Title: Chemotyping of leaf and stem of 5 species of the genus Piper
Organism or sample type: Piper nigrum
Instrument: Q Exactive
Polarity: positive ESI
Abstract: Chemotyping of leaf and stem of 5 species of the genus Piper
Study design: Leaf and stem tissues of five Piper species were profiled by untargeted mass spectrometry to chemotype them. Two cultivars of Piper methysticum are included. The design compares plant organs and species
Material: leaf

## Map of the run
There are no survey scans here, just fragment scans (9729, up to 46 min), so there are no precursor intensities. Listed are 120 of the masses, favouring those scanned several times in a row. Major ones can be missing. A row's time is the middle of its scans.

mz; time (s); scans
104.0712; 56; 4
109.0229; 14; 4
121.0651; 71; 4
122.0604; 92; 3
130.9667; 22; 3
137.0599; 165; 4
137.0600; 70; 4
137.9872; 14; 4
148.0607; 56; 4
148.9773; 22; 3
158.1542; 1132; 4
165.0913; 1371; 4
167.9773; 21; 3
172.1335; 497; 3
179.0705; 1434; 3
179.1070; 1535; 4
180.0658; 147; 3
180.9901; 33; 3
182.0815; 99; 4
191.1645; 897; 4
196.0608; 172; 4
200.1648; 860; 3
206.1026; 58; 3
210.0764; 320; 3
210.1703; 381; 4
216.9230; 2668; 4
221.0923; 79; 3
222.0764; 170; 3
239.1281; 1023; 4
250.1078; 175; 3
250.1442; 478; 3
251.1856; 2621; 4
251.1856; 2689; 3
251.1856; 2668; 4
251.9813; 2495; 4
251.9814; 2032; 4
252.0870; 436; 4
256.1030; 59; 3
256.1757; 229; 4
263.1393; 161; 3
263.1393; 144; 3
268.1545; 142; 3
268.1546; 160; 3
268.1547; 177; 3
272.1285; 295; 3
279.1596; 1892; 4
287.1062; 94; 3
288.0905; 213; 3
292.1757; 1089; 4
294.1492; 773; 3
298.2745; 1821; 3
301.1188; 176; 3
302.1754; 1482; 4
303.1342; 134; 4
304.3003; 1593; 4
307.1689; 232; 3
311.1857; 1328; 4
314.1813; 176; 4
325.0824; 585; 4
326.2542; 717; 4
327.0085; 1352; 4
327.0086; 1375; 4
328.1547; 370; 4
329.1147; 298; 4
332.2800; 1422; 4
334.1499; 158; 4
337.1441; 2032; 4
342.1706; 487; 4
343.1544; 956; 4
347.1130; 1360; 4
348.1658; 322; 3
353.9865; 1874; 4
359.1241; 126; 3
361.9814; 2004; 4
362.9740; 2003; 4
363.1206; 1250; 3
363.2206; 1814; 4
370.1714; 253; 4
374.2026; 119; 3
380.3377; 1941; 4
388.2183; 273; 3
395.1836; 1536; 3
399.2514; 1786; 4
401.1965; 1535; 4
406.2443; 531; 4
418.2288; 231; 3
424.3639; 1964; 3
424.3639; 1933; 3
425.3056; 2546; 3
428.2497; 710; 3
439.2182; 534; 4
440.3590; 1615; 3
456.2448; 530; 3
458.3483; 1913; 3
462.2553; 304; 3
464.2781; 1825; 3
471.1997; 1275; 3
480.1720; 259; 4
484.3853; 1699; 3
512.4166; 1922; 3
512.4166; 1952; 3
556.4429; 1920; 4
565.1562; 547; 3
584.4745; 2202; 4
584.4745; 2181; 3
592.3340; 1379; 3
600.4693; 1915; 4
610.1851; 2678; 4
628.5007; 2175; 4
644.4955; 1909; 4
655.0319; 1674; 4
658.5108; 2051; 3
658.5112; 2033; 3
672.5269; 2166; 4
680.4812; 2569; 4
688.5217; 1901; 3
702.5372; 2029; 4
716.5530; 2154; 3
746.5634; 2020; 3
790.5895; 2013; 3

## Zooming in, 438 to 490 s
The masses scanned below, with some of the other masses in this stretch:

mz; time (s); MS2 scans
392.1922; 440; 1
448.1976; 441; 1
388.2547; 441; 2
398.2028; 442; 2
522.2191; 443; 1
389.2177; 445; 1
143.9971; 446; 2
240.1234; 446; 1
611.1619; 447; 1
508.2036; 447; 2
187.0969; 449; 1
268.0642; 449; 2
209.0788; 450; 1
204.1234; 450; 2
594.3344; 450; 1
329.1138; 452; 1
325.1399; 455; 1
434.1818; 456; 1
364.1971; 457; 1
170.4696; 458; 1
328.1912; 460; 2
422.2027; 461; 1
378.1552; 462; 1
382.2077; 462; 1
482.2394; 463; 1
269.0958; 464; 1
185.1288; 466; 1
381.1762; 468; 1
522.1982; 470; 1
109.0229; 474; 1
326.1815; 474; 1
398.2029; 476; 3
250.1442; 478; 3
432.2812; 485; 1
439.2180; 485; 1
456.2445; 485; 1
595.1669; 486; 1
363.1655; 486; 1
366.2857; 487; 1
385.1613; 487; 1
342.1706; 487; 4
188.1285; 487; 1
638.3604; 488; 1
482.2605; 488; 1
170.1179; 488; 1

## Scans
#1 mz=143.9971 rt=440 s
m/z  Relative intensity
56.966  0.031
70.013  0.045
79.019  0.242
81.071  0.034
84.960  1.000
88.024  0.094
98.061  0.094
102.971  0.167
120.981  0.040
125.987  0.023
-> Reads as calcium adduct ion (CaC3H6NO3+).

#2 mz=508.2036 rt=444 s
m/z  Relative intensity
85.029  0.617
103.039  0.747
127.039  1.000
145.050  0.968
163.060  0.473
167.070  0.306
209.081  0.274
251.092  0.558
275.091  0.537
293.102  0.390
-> Ion C21H34NO13+, likely [M+NH4]+ of C21H30O13; structure open.
Fragment ions:
  m/z 275.091 C15H15O5+
  m/z 251.092 C13H15O5+
  m/z 209.081 C11H13O4+
  m/z 167.070 C9H11O3+
  m/z 163.060 C6H11O5+
  m/z 145.050 C6H9O4+
  m/z 127.039 C6H7O3+
  m/z 103.039 C4H7O3+
  m/z 85.029 C4H5O2+
Chance of each structure for C21H30O13 [M+NH4]+:
  COc1cc(OC2OC(COC(=O)CC(C)(O)CC(=O)O)C(O)C(O)C2O)cc(OC)c1OC (in silico): 0.11
  none of these: 0.89

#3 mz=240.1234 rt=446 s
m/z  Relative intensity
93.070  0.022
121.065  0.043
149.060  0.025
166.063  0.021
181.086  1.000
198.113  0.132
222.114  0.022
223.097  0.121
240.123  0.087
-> Ion formula C12H18NO4+; adduct and structure open.
Fragment ions:
  m/z 240.123 C12H18NO4+ (precursor)
  m/z 223.097 C12H15O4+ loss of NH3
  m/z 198.113 C10H16NO3+ loss of C2H2O
  m/z 181.086 C10H13O3+ loss of C2H5NO
  m/z 121.065 C8H9O+

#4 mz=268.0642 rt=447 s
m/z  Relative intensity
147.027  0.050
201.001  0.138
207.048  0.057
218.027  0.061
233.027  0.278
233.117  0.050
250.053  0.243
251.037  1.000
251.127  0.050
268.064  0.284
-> Ion formula C12H14NO4S+; adduct and structure open.
Fragment ions:
  m/z 268.064 C12H14NO4S+ (precursor)
  m/z 251.037 C12H11O4S+ loss of NH3
  m/z 250.053 C12H12NO3S+ loss of H2O
  m/z 233.027 C12H9O3S+ loss of H2O + NH3
  m/z 218.027 C11H8NO2S+
  m/z 207.048 C11H11O2S+ loss of CH3NO2
  m/z 147.027 C9H7S+

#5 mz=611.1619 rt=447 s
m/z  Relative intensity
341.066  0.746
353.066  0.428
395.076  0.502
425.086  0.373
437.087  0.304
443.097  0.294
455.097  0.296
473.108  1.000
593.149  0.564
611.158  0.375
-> Ion formula C27H31O16+; adduct and structure open.
Fragment ions:
  m/z 611.158 C27H31O16+ (precursor)
  m/z 473.108 C23H21O11+
  m/z 443.097 C22H19O10+
  m/z 353.066 C19H13O7+
  m/z 341.066 C18H13O7+

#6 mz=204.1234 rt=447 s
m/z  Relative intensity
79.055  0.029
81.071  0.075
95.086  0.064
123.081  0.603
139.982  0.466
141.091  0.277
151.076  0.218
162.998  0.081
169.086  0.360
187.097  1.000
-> Ion C9H18NO4+, likely [M+NH4]+ of C9H14O4; structure open.
Fragment ions:
  m/z 187.097 C9H15O4+ loss of NH3
  m/z 169.086 C9H13O3+ loss of H2O + NH3
  m/z 151.076 C9H11O2+ loss of 2 H2O + NH3
  m/z 141.091 C8H13O2+ loss of CH5NO2
  m/z 123.081 C8H11O+
  m/z 95.086 C7H11+
  m/z 81.071 C6H9+

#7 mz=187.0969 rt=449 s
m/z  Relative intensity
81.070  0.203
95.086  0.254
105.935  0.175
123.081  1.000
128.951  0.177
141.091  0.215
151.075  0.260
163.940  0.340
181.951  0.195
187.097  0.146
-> Comes out with scan 6, and the two masses fit one molecule, C9H14O4, as [M+NH4]+ there and [M+H]+ here. That would make the ion C9H15O4+.
Fragment ions:
  m/z 187.097 C9H15O4+ (precursor)
  m/z 151.075 C9H11O2+ loss of 2 H2O
  m/z 141.091 C8H13O2+ loss of CH2O2
  m/z 123.081 C8H11O+ loss of CH2O2 + H2O
  m/z 95.086 C7H11+ loss of C2H4O4
  m/z 81.070 C6H9+

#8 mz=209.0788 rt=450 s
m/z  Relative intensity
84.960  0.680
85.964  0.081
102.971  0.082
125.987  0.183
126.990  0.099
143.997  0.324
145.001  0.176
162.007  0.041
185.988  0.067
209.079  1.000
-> Appears at about the same time as scan 6, and together they fit one molecule, C9H14O4, as [M+NH4]+ there and [M+Na]+ here. So this ion is probably C9H14NaO4+.

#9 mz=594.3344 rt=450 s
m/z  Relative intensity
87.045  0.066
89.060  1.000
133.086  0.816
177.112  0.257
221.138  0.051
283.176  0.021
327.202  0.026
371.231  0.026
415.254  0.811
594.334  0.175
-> Ion C24H52NO15+, likely [M+NH4]+ of C24H48O15; structure open.
Fragment ions:
  m/z 594.334 C24H52NO15+ (precursor)
  m/z 415.254 C18H39O10+
  m/z 221.138 C10H21O5+
  m/z 177.112 C8H17O4+
  m/z 133.086 C6H13O3+
  m/z 89.060 C4H9O2+
  m/z 87.045 C4H7O2+
Chance of each structure for C24H48O15 [M+NH4]+:
  OCCOCCOCCOCCOCCOCCOCCOCCOCCOC1OC(CO)C(O)C(O)C1O (in silico): 0.21
  none of these: 0.79

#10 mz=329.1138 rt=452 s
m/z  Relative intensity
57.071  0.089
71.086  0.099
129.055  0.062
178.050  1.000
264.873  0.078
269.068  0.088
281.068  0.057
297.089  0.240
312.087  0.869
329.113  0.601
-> Ion formula C17H17N2O5+; adduct and structure open.
Fragment ions:
  m/z 329.113 C17H17N2O5+ (precursor)
  m/z 312.087 C17H14NO5+ loss of NH3
  m/z 178.050 C9H8NO3+
  m/z 129.055 C6H9O3+
  m/z 71.086 C5H11+
  m/z 57.071 C4H9+

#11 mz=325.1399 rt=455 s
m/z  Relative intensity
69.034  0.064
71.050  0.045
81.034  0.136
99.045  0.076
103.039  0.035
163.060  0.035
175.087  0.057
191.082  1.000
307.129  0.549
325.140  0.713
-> [M+H]+ of C15H20N2O6, probably Quinoxalinedione + 2Methyl +, Cc1cc2[nH]c(=O)c(=O)n(CC(O)C(O)C(O)CO)c2cc1C.
Fragment ions:
  m/z 325.140 C15H21N2O6+ (precursor)
  m/z 307.129 C15H19N2O5+ loss of H2O
  m/z 191.082 C10H11N2O2+
  m/z 175.087 C10H11N2O+
  m/z 99.045 C5H7O2+
  m/z 81.034 C5H5O+
  m/z 71.050 C4H7O+
  m/z 69.034 C4H5O+
Chance of each structure for C15H20N2O6 [M+H]+:
  Quinoxalinedione + 2Methyl +, Cc1cc2[nH]c(=O)c(=O)n(CC(O)C(O)C(O)CO)c2cc1C: 0.84
  none of these: 0.16

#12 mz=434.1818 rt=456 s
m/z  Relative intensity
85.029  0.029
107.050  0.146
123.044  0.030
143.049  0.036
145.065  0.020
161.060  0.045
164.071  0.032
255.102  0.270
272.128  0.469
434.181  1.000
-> Ion formula C22H28NO8+; adduct and structure open.
Fragment ions:
  m/z 434.181 C22H28NO8+ (precursor)
  m/z 272.128 C16H18NO3+
  m/z 255.102 C16H15O3+
  m/z 164.071 C9H10NO2+
  m/z 161.060 C10H9O2+
  m/z 145.065 C10H9O+
  m/z 143.049 C10H7O+
  m/z 123.044 C7H7O2+
  m/z 107.050 C7H7O+
  m/z 85.029 C4H5O2+

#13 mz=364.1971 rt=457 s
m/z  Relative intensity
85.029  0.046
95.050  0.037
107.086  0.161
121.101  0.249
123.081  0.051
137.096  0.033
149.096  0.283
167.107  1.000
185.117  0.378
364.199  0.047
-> Ion C16H30NO8+, likely [M+NH4]+ of C16H26O8; structure open.
Fragment ions:
  m/z 364.199 C16H30NO8+ (precursor)
  m/z 185.117 C10H17O3+
  m/z 167.107 C10H15O2+
  m/z 149.096 C10H13O+
  m/z 123.081 C8H11O+
  m/z 121.101 C9H13+
  m/z 107.086 C8H11+
  m/z 85.029 C4H5O2+

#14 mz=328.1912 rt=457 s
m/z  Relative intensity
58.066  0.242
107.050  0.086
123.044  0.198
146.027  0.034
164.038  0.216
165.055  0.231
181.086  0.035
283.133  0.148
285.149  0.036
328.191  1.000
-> Ion C20H26NO3+, likely [M]+ of C20H26NO3; structure open.
Fragment ions:
  m/z 328.191 C20H26NO3+ (precursor)
  m/z 285.149 C18H21O3+ loss of C2H5N
  m/z 283.133 C18H19O3+ loss of C2H7N
  m/z 181.086 C10H13O3+
  m/z 165.055 C9H9O3+
  m/z 123.044 C7H7O2+
  m/z 107.050 C7H7O+
  m/z 58.066 C3H8N+
Chance of each structure:
  8-O-Methyloblongine, COc1ccc2c(c1OC)C(Cc1ccc(O)cc1)[N+](C)(C)CC2 as [M]+: 0.10
  COc1cc2c(cc1OC)C(Cc1ccc([O-])cc1)[N+](C)(C)CC2 as [M]+: 0.04
  COc1ccc2c(c1OC)CC[N+](C)(C)C2Cc1ccc(O)cc1 as [M]+: 0.03
  none of these: 0.83

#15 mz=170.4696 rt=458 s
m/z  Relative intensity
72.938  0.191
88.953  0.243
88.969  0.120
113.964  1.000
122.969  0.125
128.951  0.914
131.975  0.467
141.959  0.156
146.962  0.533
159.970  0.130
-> Reads as inorganic or metal-containing ion.

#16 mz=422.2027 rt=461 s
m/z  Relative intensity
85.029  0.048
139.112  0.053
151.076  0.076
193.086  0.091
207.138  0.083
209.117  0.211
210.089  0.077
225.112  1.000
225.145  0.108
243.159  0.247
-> Ion C18H32NO10+, likely [M+NH4]+ of C18H28O10; structure open.
Fragment ions:
  m/z 243.159 C13H23O4+
  m/z 225.112 C12H17O4+
  m/z 209.117 C12H17O3+
  m/z 207.138 C13H19O2+
  m/z 193.086 C11H13O3+
  m/z 151.076 C9H11O2+
  m/z 139.112 C9H15O+
  m/z 85.029 C4H5O2+

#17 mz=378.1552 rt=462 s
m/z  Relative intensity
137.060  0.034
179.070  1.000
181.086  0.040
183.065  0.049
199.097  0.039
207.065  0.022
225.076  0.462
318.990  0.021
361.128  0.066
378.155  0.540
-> Formula C19H20O7 ([M+NH4]+), rings plus double bonds: 10. No structure assigned.
Fragment ions:
  m/z 378.155 C19H24NO7+ (precursor)
  m/z 225.076 C11H13O5+
  m/z 183.065 C9H11O4+
  m/z 179.070 C10H11O3+

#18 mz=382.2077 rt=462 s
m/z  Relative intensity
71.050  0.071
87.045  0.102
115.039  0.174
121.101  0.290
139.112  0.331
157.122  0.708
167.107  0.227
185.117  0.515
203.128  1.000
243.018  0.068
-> Ion C16H32NO9+, likely [M+NH4]+ of C16H28O9; structure open.
Fragment ions:
  m/z 203.128 C10H19O4+
  m/z 185.117 C10H17O3+
  m/z 167.107 C10H15O2+
  m/z 157.122 C9H17O2+
  m/z 139.112 C9H15O+
  m/z 121.101 C9H13+
  m/z 115.039 C5H7O3+
  m/z 87.045 C4H7O2+
  m/z 71.050 C4H7O+

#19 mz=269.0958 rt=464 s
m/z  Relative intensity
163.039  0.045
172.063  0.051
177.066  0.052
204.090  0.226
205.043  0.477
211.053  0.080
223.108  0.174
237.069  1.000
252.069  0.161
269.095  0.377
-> Ion C12H17N2O3S+, likely [M+H]+ of C12H16N2O3S; structure open.
Fragment ions:
  m/z 269.095 C12H17N2O3S+ (precursor)
  m/z 252.069 C12H14NO3S+ loss of NH3
  m/z 237.069 C11H13N2O2S+ loss of CH4O
  m/z 223.108 C11H15N2O3+ loss of CH2S
  m/z 211.053 C9H11N2O2S+ loss of C3H6O
  m/z 205.043 C10H9N2OS+
  m/z 204.090 C11H12N2O2+•
  m/z 177.066 C9H9N2O2+ loss of C3H8OS
  m/z 163.039 C9H7O3+

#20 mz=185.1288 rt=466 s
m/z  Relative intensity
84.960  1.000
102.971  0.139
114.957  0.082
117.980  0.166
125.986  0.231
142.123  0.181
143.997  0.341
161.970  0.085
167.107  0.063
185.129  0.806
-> Tentative composition C9H17N2O2+. The call may need more than this one scan. Some main peaks are unassigned, so the spectrum may be mixed.

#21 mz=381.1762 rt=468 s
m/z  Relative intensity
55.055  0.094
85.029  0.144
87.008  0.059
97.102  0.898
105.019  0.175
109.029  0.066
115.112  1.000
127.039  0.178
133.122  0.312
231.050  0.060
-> Ion C16H29O10+, likely [M+H]+ of C16H28O10; structure open. Likely class: Fatty Acyls.
Fragment ions:
  m/z 133.122 C7H17O2+
  m/z 127.039 C6H7O3+
  m/z 115.112 C7H15O+
  m/z 109.029 C6H5O2+
  m/z 105.019 C3H5O4+
  m/z 97.102 C7H13+
  m/z 87.008 C3H3O3+
  m/z 85.029 C4H5O2+
  m/z 55.055 C4H7+

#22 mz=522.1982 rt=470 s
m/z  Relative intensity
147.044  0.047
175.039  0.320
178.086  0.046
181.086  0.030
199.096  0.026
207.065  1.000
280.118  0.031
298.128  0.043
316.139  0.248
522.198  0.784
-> Ion C25H32NO11+, likely [M+H]+ of C25H31NO11; structure open.
Fragment ions:
  m/z 522.198 C25H32NO11+ (precursor)
  m/z 316.139 C14H22NO7+
  m/z 298.128 C14H20NO6+
  m/z 207.065 C11H11O4+
  m/z 178.086 C10H12NO2+
  m/z 175.039 C10H7O3+
  m/z 147.044 C9H7O2+

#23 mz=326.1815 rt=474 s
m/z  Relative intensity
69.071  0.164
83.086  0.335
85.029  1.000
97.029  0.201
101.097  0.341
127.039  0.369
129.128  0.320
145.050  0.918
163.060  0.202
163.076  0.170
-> Ion C13H28NO8+, likely [M+NH4]+ of C13H24O8; structure open. Likely class: Fatty Acyls.
Fragment ions:
  m/z 163.076 C10H11O2+
  m/z 163.060 C6H11O5+
  m/z 145.050 C6H9O4+
  m/z 129.128 C8H17O+
  m/z 127.039 C6H7O3+
  m/z 101.097 C6H13O+
  m/z 97.029 C5H5O2+
  m/z 85.029 C4H5O2+
  m/z 83.086 C6H11+
  m/z 69.071 C5H9+

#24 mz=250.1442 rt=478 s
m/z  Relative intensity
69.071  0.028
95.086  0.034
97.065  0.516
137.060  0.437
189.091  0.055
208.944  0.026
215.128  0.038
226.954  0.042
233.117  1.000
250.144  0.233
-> Ion formula C14H20NO3+; adduct and structure open.
Fragment ions:
  m/z 250.144 C14H20NO3+ (precursor)
  m/z 233.117 C14H17O3+ loss of NH3
  m/z 189.091 C12H13O2+ loss of C2H7NO
  m/z 137.060 C8H9O2+
  m/z 97.065 C6H9O+

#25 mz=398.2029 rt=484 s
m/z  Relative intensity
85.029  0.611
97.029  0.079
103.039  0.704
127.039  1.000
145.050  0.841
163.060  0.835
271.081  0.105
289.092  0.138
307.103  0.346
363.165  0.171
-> Ion C16H32NO10+, likely [M+NH4]+ of C16H28O10; structure open.
Fragment ions:
  m/z 363.165 C16H27O9+ loss of H2O + NH3
  m/z 163.060 C6H11O5+
  m/z 145.050 C6H9O4+
  m/z 127.039 C6H7O3+
  m/z 103.039 C4H7O3+
  m/z 97.029 C5H5O2+
  m/z 85.029 C4H5O2+
Chance of each structure for C16H28O10 [M+NH4]+:
  CCC(C)OC1OC(COC(=O)CC(C)(O)CC(=O)O)C(O)C(O)C1O (in silico): 0.09
  CCCCOC1OC(COC(=O)CC(C)(O)CC(=O)O)C(O)C(O)C1O (in silico): 0.04
  CC(C)COC1OC(COC(=O)CC(C)(O)CC(=O)O)C(O)C(O)C1O (in silico): 0.03
  none of these: 0.84

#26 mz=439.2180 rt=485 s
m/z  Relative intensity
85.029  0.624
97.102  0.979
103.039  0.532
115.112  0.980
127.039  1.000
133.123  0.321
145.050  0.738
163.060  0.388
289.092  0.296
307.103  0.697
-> Ion formula C19H35O11+; adduct and structure open.
Fragment ions:
  m/z 307.103 C12H19O9+
  m/z 163.060 C6H11O5+
  m/z 145.050 C6H9O4+
  m/z 133.123 C7H17O2+
  m/z 127.039 C6H7O3+
  m/z 115.112 C7H15O+
  m/z 103.039 C4H7O3+
  m/z 97.102 C7H13+
  m/z 85.029 C4H5O2+

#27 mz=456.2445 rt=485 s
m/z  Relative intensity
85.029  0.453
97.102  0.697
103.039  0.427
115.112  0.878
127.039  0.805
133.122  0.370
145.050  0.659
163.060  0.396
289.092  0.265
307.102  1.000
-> Ion C19H38NO11+, likely [M+NH4]+ of C19H34O11; structure open. Likely class: Saccharolipids.
Fragment ions:
  m/z 163.060 C6H11O5+
  m/z 145.050 C6H9O4+
  m/z 133.122 C7H17O2+
  m/z 127.039 C6H7O3+
  m/z 115.112 C7H15O+
  m/z 103.039 C4H7O3+
  m/z 97.102 C7H13+
  m/z 85.029 C4H5O2+

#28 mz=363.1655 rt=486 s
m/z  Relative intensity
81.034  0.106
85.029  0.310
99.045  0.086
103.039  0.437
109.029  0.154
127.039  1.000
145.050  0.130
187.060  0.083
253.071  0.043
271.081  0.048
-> Ion formula C16H27O9+; adduct and structure open.
Fragment ions:
  m/z 187.060 C8H11O5+
  m/z 145.050 C6H9O4+
  m/z 127.039 C6H7O3+
  m/z 109.029 C6H5O2+
  m/z 103.039 C4H7O3+
  m/z 99.045 C5H7O2+
  m/z 85.029 C4H5O2+
  m/z 81.034 C5H5O+

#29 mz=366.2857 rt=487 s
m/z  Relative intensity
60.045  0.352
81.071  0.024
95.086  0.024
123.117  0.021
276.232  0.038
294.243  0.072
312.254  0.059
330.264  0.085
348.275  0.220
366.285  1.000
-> Ion C18H40NO6+, likely [M+H]+ of C18H39NO6; structure open.
Fragment ions:
  m/z 366.285 C18H40NO6+ (precursor)
  m/z 348.275 C18H38NO5+ loss of H2O
  m/z 330.264 C18H36NO4+ loss of 2 H2O
  m/z 312.254 C18H34NO3+ loss of 3 H2O
  m/z 294.243 C18H32NO2+
  m/z 276.232 C18H30NO+
  m/z 123.117 C9H15+
  m/z 95.086 C7H11+
  m/z 81.071 C6H9+
  m/z 60.045 C2H6NO+

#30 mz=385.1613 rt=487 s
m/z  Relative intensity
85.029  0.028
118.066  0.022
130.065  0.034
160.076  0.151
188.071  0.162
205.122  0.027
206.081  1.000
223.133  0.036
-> Ion C17H25N2O8+, likely [M+NH4]+ of C17H21NO8; structure open.
Fragment ions:
  m/z 206.081 C11H12NO3+
  m/z 188.071 C11H10NO2+
  m/z 160.076 C10H10NO+
Chance of each structure for C17H21NO8 [M+NH4]+:
  O=C(O)C(Cc1c[nH]c2ccccc12)OC1OC(CO)C(O)C(O)C1O (in silico): 0.12
  none of these: 0.88

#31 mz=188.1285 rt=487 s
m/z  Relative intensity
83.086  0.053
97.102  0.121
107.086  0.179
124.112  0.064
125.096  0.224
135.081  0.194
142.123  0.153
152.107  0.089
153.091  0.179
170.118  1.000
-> [M+H]+ of C9H17NO3; best candidate, uncertain: 9-amino-9-oxononanoic acid, NC(=O)CCCCCCCC(=O)O. Likely class: Fatty Acyls.
Fragment ions:
  m/z 170.118 C9H16NO2+ loss of H2O
  m/z 153.091 C9H13O2+ loss of H2O + NH3
  m/z 152.107 C9H14NO+ loss of 2 H2O
  m/z 142.123 C8H16NO+ loss of CH2O2
  m/z 135.081 C9H11O+ loss of 2 H2O + NH3
  m/z 125.096 C8H13O+ loss of CH5NO2
  m/z 124.112 C8H14N+ loss of CH2O2 + H2O
  m/z 107.086 C8H11+
  m/z 97.102 C7H13+ loss of C2H5NO3
  m/z 83.086 C6H11+
Chance of each structure for C9H17NO3 [M+H]+:
  9-amino-9-oxononanoic acid, NC(=O)CCCCCCCC(=O)O: 0.53
  8-amino-7-oxononanoic acid, CC(N)C(=O)CCCCCC(=O)O: 0.07
  8-amino-2-methyl-8-oxooctanoic acid, CC(CCCCCC(N)=O)C(=O)O: 0.05
  none of these: 0.35

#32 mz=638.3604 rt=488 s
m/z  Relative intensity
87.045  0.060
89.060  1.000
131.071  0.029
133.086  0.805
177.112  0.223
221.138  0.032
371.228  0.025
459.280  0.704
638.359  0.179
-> Ion C26H56NO16+, likely [M+NH4]+ of C26H52O16; structure open. Likely class: Organooxygen compounds.
Fragment ions:
  m/z 638.359 C26H56NO16+ (precursor)
  m/z 459.280 C20H43O11+
  m/z 177.112 C8H17O4+
  m/z 133.086 C6H13O3+
  m/z 89.060 C4H9O2+
  m/z 87.045 C4H7O2+
Chance of each structure for C26H52O16 [M+NH4]+:
  OCCOCCOCCOCCOCCOCCOCCOCCOCCOCCOC1OC(CO)C(O)C(O)C1O (in silico): 0.18
  OCCOCCOCCOCCOCCOCCOCCOCCOCCOCCOCC1OC(O)C(O)C(O)C1O: 0.04
  none of these: 0.78

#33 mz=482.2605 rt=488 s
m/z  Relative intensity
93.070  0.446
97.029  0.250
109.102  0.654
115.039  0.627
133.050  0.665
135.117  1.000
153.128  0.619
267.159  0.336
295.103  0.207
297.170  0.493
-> Ion C21H40NO11+, likely [M+NH4]+ of C21H36O11; structure open.
Fragment ions:
  m/z 295.103 C11H19O9+
  m/z 153.128 C10H17O+
  m/z 135.117 C10H15+
  m/z 133.050 C5H9O4+
  m/z 115.039 C5H7O3+
  m/z 109.102 C8H13+
  m/z 97.029 C5H5O2+
  m/z 93.070 C7H9+

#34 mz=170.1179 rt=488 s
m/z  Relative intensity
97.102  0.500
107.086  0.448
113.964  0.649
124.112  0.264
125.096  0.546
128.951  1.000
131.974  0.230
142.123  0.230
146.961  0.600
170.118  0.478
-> Comes out with scan 31, and the two masses fit one molecule, C9H17NO3, as [M+H]+ there and [M+H-H2O]+ here. So this ion is probably C9H16NO2+.

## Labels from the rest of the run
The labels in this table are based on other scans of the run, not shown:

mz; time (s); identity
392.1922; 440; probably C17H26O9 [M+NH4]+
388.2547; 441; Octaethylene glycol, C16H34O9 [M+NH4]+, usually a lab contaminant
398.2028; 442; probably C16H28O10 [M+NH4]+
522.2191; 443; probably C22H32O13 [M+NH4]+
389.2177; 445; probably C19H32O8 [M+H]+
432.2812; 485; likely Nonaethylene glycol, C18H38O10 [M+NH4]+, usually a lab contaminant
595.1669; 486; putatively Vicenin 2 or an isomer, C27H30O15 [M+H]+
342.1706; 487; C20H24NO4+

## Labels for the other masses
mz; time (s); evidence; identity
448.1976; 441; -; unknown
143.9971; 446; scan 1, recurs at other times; probably a calcium adduct ion (perhaps background, or a peak's tail)
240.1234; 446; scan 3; C12H18NO4+
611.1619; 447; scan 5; C27H31O16+
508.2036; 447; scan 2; probably C21H30O13 [M+NH4]+
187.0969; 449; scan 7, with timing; probably [M+H]+ of the molecule that gives 204.1234 (C9H14O4)
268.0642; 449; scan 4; C12H14NO4S+
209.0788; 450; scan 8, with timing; probably [M+Na]+ of the molecule that gives 204.1234 (C9H14O4)
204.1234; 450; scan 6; probably C9H14O4 [M+NH4]+
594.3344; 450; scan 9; probably C24H48O15 [M+NH4]+, in a PEG-type series, so probably a contaminant
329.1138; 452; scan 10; C17H17N2O5+
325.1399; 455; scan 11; likely Quinoxalinedione + 2Methyl +, C15H20N2O6 [M+H]+
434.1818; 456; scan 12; C22H28NO8+
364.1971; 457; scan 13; probably C16H26O8 [M+NH4]+
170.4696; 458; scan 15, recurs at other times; probably an inorganic or metal-containing ion (perhaps background, or a peak's tail)
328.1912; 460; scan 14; probably C20H26NO3 [M]+
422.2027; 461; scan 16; probably C18H28O10 [M+NH4]+
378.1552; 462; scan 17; probably C19H20O7 [M+NH4]+
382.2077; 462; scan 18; probably C16H28O9 [M+NH4]+
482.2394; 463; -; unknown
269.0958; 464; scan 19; probably C12H16N2O3S [M+H]+
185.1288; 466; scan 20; tentatively C9H17N2O2+ (the spectrum may be mixed)
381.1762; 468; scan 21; probably C16H28O10 [M+H]+
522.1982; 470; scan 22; probably C25H31NO11 [M+H]+
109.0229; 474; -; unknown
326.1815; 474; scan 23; probably C13H24O8 [M+NH4]+
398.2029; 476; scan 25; probably C16H28O10 [M+NH4]+
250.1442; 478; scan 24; C14H20NO3+
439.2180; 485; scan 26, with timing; probably [M+H]+ of the molecule that gives 456.2445 (C19H34O11)
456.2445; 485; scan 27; probably C19H34O11 [M+NH4]+
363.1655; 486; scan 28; C16H27O9+
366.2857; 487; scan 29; probably C18H39NO6 [M+H]+
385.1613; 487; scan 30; probably C17H21NO8 [M+NH4]+
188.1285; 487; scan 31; tentatively 9-amino-9-oxononanoic acid, C9H17NO3 [M+H]+
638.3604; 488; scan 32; probably C26H52O16 [M+NH4]+, in a PEG-type series, so probably a contaminant
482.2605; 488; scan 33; probably C21H36O11 [M+NH4]+
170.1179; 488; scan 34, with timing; probably [M+H-H2O]+ of the molecule that gives 188.1285 (tentatively 9-amino-9-oxononanoic acid)

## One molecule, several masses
- At 450 s, 3 masses probably come from one molecule, C9H14O4: 204.1234 [M+NH4]+, 187.0969 [M+H]+ and 209.0788 [M+Na]+.
- At 485 s, 2 masses probably come from one molecule, C19H34O11: 456.2445 [M+NH4]+ and 439.2180 [M+H]+.
- At 487 s, 2 masses probably come from one molecule, tentatively 9-amino-9-oxononanoic acid (C9H17NO3): 188.1285 [M+H]+ and 170.1179 [M+H-H2O]+.